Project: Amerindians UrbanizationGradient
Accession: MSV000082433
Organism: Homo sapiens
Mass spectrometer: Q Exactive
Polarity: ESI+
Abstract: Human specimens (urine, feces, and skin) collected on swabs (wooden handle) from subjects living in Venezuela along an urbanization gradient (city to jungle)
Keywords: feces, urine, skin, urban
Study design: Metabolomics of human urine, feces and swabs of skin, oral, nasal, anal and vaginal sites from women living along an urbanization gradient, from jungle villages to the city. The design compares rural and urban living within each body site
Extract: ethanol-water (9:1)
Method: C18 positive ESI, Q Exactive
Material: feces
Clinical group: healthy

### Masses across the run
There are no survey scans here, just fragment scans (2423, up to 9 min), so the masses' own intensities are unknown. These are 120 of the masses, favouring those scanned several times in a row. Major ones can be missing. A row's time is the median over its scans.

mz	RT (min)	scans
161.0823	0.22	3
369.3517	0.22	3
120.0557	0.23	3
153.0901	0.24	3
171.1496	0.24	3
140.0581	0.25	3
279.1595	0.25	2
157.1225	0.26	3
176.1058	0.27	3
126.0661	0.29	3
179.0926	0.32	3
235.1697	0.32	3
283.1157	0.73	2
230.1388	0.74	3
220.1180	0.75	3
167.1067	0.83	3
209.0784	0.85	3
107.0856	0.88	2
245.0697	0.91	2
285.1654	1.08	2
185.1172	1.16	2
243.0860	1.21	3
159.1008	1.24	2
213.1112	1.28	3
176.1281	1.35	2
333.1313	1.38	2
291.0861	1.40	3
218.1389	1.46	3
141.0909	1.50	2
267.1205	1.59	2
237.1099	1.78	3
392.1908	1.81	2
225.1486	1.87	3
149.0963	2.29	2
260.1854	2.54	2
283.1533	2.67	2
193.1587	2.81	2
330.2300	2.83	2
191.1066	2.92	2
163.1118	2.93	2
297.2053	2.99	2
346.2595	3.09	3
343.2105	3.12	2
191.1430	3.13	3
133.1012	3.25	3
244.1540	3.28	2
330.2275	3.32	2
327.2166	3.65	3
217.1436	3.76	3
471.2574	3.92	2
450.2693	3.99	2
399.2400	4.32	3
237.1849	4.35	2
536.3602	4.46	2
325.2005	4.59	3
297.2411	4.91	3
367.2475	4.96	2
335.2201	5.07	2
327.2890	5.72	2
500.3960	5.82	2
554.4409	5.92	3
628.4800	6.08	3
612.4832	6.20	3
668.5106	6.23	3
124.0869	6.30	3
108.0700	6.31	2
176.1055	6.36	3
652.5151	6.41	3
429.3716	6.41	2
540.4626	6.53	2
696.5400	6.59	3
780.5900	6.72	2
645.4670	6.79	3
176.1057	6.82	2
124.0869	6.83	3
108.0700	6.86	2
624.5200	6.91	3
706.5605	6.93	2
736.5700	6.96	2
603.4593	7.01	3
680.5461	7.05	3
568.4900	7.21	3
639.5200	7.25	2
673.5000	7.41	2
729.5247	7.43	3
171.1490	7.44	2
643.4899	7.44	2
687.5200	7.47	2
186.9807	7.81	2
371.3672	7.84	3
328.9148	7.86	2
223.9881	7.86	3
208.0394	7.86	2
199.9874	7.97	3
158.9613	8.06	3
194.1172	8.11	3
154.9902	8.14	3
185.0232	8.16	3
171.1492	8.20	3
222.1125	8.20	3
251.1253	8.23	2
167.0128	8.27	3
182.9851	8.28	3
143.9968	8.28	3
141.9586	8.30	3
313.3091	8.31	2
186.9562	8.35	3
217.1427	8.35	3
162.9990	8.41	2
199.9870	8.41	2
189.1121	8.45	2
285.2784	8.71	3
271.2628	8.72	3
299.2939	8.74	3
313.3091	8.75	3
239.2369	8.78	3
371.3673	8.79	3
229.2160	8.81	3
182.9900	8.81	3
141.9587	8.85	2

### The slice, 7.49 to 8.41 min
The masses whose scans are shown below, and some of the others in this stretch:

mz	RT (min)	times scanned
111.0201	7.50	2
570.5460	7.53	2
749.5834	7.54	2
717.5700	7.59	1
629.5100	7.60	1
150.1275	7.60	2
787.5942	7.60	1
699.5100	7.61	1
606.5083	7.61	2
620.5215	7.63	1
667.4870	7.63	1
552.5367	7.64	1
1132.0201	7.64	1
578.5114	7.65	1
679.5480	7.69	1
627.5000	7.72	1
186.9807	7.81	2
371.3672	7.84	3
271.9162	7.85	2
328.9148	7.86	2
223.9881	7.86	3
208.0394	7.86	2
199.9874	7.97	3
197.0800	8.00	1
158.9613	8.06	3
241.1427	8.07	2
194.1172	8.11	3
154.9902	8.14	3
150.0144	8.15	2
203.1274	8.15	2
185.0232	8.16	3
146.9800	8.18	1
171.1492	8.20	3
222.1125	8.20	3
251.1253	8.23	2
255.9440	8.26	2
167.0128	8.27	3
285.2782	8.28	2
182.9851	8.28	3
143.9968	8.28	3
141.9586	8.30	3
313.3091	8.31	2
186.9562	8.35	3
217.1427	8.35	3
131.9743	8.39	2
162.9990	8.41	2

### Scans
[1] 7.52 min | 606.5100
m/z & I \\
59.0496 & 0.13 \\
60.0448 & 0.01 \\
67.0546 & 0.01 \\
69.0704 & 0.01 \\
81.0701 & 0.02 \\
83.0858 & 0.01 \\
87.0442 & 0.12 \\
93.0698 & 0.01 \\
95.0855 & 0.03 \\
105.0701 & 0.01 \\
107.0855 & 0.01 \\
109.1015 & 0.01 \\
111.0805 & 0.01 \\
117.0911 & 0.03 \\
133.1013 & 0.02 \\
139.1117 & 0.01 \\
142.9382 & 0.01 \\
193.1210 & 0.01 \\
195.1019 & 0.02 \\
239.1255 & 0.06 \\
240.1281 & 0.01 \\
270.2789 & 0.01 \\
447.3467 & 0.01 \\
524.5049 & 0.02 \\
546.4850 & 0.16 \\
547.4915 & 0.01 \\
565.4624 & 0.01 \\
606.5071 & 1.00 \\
Ion formula probably C35H69NNaO5+. (p = 0.74).
Peaks:
  59.0496 C3H7O+
  60.0448 C2H6NO+
  67.0546 C5H7+
  69.0704 C5H9+
  81.0701 C6H9+
  83.0858 C6H11+
  87.0442 C4H7O2+
  93.0698 C7H9+
  95.0855 C7H11+
  105.0701 C8H9+
  107.0855 C8H11+
  109.1015 C8H13+
  111.0805 C7H11O+
  117.0911 C6H13O2+
  139.1117 C9H15O+
  193.1210 C10H18NaO2+
  195.1019 C11H15O3+
  239.1255 C11H20NaO4+
  270.2789 C17H36NO+
  447.3467 C26H48NaO4+
  524.5049 C33H66NO3+
  546.4850 C33H65NNaO3+
  606.5071 C35H69NNaO5+ precursor

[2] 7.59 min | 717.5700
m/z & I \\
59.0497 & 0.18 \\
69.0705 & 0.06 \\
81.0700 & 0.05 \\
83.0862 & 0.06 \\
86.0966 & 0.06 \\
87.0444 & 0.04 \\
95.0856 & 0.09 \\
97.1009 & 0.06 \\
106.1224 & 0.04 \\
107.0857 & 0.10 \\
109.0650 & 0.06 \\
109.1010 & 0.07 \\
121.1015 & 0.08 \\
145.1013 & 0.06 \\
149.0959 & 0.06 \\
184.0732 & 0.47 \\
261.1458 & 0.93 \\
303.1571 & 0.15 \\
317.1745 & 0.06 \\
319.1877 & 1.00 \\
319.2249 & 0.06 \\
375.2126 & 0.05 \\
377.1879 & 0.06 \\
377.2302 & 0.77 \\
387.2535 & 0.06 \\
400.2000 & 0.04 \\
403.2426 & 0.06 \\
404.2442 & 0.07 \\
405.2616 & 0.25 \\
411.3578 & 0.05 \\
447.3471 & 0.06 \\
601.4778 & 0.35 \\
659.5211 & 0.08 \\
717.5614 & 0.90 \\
By mass alone: 145.1013 C11H13+, 109.1010 C8H13+, 109.0650 C7H9O+, 107.0857 C8H11+, 97.1009 C7H13+, 95.0856 C7H11+, 86.0966 C5H12N+, 83.0862 C6H11+, 69.0705 C5H9+, 59.0497 C3H7O+. No formula scored well. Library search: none.

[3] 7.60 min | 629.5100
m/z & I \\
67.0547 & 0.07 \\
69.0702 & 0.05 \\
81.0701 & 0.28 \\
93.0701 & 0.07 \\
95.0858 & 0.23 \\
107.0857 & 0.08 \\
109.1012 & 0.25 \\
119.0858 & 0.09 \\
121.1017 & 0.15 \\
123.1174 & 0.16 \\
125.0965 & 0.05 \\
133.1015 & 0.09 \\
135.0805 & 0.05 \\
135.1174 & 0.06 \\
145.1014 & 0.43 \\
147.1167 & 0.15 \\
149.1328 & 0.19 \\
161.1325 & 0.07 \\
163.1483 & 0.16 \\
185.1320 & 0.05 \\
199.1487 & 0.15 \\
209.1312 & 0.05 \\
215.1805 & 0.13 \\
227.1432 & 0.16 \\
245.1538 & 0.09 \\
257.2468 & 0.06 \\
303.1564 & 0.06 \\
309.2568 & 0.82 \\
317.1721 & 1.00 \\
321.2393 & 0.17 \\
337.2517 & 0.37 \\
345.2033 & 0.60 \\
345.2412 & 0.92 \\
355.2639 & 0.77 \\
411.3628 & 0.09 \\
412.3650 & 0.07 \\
By mass alone: 163.1483 C12H19+, 161.1325 C12H17+, 149.1328 C11H17+, 147.1167 C11H15+, 145.1014 C11H13+, 123.1174 C9H15+, 119.0858 C9H11+, 109.1012 C8H13+, 107.0857 C8H11+, 95.0858 C7H11+, 93.0701 C7H9+, 81.0701 C6H9+, 69.0702 C5H9+, 67.0547 C5H7+. Formula candidates: C35H69N2O7+ 0.45. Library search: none.

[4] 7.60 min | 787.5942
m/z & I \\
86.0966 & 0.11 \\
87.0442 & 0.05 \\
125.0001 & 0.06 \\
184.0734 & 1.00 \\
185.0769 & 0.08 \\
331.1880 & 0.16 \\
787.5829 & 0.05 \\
By mass alone: 87.0442 C4H7O2+, 86.0966 C5H12N+. No formula scored well. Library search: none.

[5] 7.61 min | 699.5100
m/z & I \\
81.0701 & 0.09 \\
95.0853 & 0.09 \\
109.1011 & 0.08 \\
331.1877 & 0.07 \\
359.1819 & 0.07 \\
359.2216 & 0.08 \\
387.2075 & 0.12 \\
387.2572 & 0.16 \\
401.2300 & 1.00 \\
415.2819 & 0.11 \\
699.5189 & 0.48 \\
By mass alone: 109.1011 C8H13+, 95.0853 C7H11+, 81.0701 C6H9+. No formula scored well. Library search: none.

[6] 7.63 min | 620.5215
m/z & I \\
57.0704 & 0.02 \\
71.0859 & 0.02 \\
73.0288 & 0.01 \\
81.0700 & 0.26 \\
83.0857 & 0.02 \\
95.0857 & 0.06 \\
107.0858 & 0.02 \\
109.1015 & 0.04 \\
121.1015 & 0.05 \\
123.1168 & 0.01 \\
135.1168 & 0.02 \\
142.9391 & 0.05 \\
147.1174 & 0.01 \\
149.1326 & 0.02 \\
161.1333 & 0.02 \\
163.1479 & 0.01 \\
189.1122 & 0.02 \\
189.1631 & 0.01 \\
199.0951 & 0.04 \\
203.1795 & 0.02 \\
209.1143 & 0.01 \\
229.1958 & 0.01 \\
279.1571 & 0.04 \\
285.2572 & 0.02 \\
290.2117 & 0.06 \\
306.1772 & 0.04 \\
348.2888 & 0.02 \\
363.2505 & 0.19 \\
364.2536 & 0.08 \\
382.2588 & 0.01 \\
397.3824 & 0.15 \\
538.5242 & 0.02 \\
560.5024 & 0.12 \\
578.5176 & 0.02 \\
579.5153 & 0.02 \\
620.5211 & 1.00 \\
Losses from the precursor: C2H4O2 to 560.5024. By mass alone: 163.1479 C12H19+, 161.1333 C12H17+, 149.1326 C11H17+, 147.1174 C11H15+, 123.1168 C9H15+, 109.1015 C8H13+, 107.0858 C8H11+, 95.0857 C7H11+, 83.0857 C6H11+, 81.0700 C6H9+, 73.0288 C3H5O2+, 71.0859 C5H11+, 57.0704 C4H9+. No formula scored well. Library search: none.

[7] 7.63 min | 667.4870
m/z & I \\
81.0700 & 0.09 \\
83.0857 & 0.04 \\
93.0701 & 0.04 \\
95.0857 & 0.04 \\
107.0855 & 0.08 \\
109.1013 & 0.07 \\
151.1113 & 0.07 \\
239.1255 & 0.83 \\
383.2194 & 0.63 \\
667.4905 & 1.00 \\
By mass alone: 109.1013 C8H13+, 107.0855 C8H11+, 81.0700 C6H9+. No formula scored well. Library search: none.

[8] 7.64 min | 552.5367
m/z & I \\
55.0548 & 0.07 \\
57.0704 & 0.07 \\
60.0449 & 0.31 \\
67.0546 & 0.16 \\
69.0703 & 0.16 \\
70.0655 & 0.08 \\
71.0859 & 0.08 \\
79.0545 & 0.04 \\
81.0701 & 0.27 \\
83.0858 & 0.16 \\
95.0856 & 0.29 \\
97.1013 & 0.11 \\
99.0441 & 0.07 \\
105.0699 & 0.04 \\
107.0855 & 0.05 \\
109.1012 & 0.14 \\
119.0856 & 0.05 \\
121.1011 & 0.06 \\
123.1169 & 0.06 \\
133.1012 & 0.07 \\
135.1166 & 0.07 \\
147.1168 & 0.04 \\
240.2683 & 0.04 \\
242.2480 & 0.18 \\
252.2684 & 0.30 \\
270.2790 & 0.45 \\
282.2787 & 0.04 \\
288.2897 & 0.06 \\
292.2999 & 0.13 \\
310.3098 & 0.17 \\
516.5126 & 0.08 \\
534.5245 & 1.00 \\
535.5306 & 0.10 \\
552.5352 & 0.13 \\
Ion formula probably C35H70NO3+. (p = 0.55).
Peaks:
  55.0548 C4H7+
  57.0704 C4H9+
  60.0449 C2H6NO+
  67.0546 C5H7+
  69.0703 C5H9+
  70.0655 C4H8N+
  71.0859 C5H11+
  79.0545 C6H7+
  81.0701 C6H9+
  83.0858 C6H11+
  95.0856 C7H11+
  97.1013 C7H13+
  99.0441 C5H7O2+
  105.0699 C8H9+
  107.0855 C8H11+
  109.1012 C8H13+
  119.0856 C9H11+
  123.1169 C9H15+
  147.1168 C11H15+
  240.2683 C16H34N+
  242.2480 C15H32NO+
  252.2684 C17H34N+
  270.2790 C17H36NO+
  282.2787 C18H36NO+
  288.2897 C17H38NO2+
  292.2999 C20H38N+
  310.3098 C20H40NO+
  516.5126 C35H66NO+
  534.5245 C35H68NO2+
  552.5352 C35H70NO3+ precursor

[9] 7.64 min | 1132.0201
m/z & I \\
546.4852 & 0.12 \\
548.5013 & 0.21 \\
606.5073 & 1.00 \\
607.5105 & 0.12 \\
Ion formula probably C70H135N2O8+. Another ion of the same compound would help confirm this. Much of the strong signal is not assigned to this ion.

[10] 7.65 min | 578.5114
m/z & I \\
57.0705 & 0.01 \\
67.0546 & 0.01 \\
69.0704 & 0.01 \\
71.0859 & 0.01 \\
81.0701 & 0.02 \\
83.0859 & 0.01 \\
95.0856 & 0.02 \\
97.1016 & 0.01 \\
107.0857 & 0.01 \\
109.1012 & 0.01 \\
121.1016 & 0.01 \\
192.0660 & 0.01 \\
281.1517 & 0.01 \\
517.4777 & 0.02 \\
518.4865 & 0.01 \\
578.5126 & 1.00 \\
Ion C36H68NO4+, likely [M+NH4]+ of C36H64O4; structure open. A better scan would help confirm this. (p = 0.79).
Peaks:
  57.0705 C4H9+
  67.0546 C5H7+
  69.0704 C5H9+
  71.0859 C5H11+
  81.0701 C6H9+
  83.0859 C6H11+
  95.0856 C7H11+
  97.1016 C7H13+
  107.0857 C8H11+
  109.1012 C8H13+
  578.5126 C36H68NO4+ precursor

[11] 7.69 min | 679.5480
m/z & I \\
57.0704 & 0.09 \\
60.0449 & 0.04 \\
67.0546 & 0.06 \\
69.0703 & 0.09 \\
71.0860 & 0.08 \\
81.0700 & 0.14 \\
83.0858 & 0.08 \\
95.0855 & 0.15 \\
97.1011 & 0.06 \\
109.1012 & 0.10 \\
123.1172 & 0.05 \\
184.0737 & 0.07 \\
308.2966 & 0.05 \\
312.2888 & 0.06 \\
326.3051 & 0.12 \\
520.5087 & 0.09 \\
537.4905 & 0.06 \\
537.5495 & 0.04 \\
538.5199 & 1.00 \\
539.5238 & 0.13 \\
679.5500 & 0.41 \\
By mass alone: 109.1012 C8H13+, 97.1011 C7H13+, 95.0855 C7H11+, 83.0858 C6H11+, 81.0700 C6H9+, 71.0860 C5H11+, 69.0703 C5H9+, 67.0546 C5H7+, 57.0704 C4H9+. No formula scored well. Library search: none.

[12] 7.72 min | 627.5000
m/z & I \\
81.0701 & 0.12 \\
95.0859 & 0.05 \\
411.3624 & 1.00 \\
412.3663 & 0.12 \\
Ion formula probably C38H68NaO5+. A better scan would help confirm this. (p = 0.64).
Peaks:
  81.0701 C6H9+
  95.0859 C7H11+

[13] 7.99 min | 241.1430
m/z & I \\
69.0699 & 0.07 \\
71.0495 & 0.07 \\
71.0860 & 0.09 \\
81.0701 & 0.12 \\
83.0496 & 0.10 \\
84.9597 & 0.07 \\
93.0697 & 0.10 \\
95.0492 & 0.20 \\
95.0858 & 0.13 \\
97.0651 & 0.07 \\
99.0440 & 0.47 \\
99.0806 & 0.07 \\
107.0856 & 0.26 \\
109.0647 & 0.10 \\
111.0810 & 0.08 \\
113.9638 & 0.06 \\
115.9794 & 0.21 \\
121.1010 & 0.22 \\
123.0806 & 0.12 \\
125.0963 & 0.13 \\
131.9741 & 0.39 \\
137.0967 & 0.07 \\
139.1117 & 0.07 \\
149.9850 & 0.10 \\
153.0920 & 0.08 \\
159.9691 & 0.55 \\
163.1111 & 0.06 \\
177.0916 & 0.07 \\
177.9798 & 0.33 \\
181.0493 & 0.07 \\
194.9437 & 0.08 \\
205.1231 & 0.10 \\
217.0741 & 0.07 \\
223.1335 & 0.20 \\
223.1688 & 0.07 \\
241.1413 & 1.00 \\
Losses from the precursor: H2O to 223.1335, 2 H2O to 205.1231, C6H10O4 to 95.0858. By mass alone: 153.0920 C9H13O2+, 137.0967 C9H13O+, 111.0810 C7H11O+, 107.0856 C8H11+, 97.0651 C6H9O+, 95.0858 C7H11+, 93.0697 C7H9+, 83.0496 C5H7O+, 81.0701 C6H9+, 71.0860 C5H11+, 71.0495 C4H7O+, 69.0699 C5H9+. No formula scored well. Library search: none.

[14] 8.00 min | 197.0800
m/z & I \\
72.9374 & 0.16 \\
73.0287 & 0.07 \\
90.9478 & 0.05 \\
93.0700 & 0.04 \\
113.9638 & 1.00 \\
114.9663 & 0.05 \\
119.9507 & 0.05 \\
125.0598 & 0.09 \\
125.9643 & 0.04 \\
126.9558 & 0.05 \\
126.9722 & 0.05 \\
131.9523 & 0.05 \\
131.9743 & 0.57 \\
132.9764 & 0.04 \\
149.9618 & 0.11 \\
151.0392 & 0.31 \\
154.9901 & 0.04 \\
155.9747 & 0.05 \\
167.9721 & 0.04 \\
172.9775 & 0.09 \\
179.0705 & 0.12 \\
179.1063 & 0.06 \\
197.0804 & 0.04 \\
Ion formula probably C10H13O4+. Another ion of the same compound would help confirm this. Much of the strong signal is not assigned to this ion.

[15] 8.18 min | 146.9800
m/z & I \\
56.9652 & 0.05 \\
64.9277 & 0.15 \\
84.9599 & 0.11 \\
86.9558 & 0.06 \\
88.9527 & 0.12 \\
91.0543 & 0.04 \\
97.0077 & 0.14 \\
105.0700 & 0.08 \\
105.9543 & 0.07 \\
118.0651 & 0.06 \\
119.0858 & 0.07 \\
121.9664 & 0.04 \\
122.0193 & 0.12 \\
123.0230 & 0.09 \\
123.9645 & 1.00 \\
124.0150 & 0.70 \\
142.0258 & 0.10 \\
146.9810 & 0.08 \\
No formula scored well. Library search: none.

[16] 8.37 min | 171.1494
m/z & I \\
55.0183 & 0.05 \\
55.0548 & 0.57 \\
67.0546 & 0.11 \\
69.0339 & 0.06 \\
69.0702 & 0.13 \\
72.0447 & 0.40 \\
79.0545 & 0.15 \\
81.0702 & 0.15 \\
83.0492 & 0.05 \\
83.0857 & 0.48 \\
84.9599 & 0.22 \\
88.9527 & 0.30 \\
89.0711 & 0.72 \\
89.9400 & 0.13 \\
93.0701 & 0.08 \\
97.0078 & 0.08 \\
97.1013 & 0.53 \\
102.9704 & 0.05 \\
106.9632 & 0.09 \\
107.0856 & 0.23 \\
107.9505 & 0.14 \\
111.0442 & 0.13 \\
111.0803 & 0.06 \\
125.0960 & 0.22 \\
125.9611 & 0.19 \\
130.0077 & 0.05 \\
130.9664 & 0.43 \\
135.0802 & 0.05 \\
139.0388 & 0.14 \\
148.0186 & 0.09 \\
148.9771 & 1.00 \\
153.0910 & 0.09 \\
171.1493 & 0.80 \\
Ion C9H19N2O+, likely [M+H]+ of C9H18N2O; structure open. (p = 0.87).
Ranked candidates for C9H18N2O [M+H]+:
  3-Cyclohexyl-1,1-dimethylurea, CN(C)C(=O)NC1CCCCC1 (10%)
  none of these (90%)
Peaks:
  55.0183 C3H3O+
  55.0548 C4H7+
  67.0546 C5H7+
  69.0339 C4H5O+
  69.0702 C5H9+
  72.0447 C3H6NO+
  79.0545 C6H7+
  81.0702 C6H9+
  83.0492 C5H7O+
  83.0857 C6H11+
  89.0711 C3H9N2O+
  93.0701 C7H9+
  97.1013 C7H13+
  107.0856 C8H11+
  111.0803 C7H11O+
  171.1493 C9H19N2O+ precursor

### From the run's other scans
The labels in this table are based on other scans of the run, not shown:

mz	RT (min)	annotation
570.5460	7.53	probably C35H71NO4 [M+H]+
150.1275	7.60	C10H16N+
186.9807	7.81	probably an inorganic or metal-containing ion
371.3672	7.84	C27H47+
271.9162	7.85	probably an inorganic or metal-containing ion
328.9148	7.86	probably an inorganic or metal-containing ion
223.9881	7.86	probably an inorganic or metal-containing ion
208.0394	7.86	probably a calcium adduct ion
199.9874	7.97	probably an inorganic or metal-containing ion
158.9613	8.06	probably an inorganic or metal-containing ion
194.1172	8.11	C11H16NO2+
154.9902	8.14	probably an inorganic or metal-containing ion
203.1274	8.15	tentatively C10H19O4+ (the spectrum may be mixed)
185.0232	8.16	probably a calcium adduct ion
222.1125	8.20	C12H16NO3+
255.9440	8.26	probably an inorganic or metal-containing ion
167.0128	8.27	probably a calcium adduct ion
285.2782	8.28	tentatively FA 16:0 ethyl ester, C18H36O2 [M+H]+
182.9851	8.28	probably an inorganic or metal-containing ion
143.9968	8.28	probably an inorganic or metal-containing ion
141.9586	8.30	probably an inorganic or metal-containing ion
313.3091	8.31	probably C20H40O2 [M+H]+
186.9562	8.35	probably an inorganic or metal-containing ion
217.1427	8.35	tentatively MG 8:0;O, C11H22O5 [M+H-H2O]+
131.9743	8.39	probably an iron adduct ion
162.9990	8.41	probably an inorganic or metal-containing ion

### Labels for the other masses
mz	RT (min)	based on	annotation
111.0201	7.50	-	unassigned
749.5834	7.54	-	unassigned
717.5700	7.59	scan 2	unassigned
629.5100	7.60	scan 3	unassigned
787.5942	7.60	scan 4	unassigned
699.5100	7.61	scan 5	unassigned
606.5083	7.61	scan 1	tentatively C35H69NNaO5+
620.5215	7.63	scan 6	unassigned
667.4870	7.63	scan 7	unassigned
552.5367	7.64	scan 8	tentatively C35H70NO3+
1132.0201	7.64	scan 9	tentatively C70H135N2O8+ (the spectrum may be mixed)
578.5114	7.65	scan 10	probably C36H64O4 [M+NH4]+
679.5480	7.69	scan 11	unassigned
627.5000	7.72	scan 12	tentatively C38H68NaO5+
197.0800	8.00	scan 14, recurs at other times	tentatively C10H13O4+ (the spectrum may be mixed) (perhaps background, or a peak's tail)
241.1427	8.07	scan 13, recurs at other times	unassigned (perhaps background, or a peak's tail)
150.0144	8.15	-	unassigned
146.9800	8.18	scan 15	unassigned
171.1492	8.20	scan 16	probably C9H18N2O [M+H]+
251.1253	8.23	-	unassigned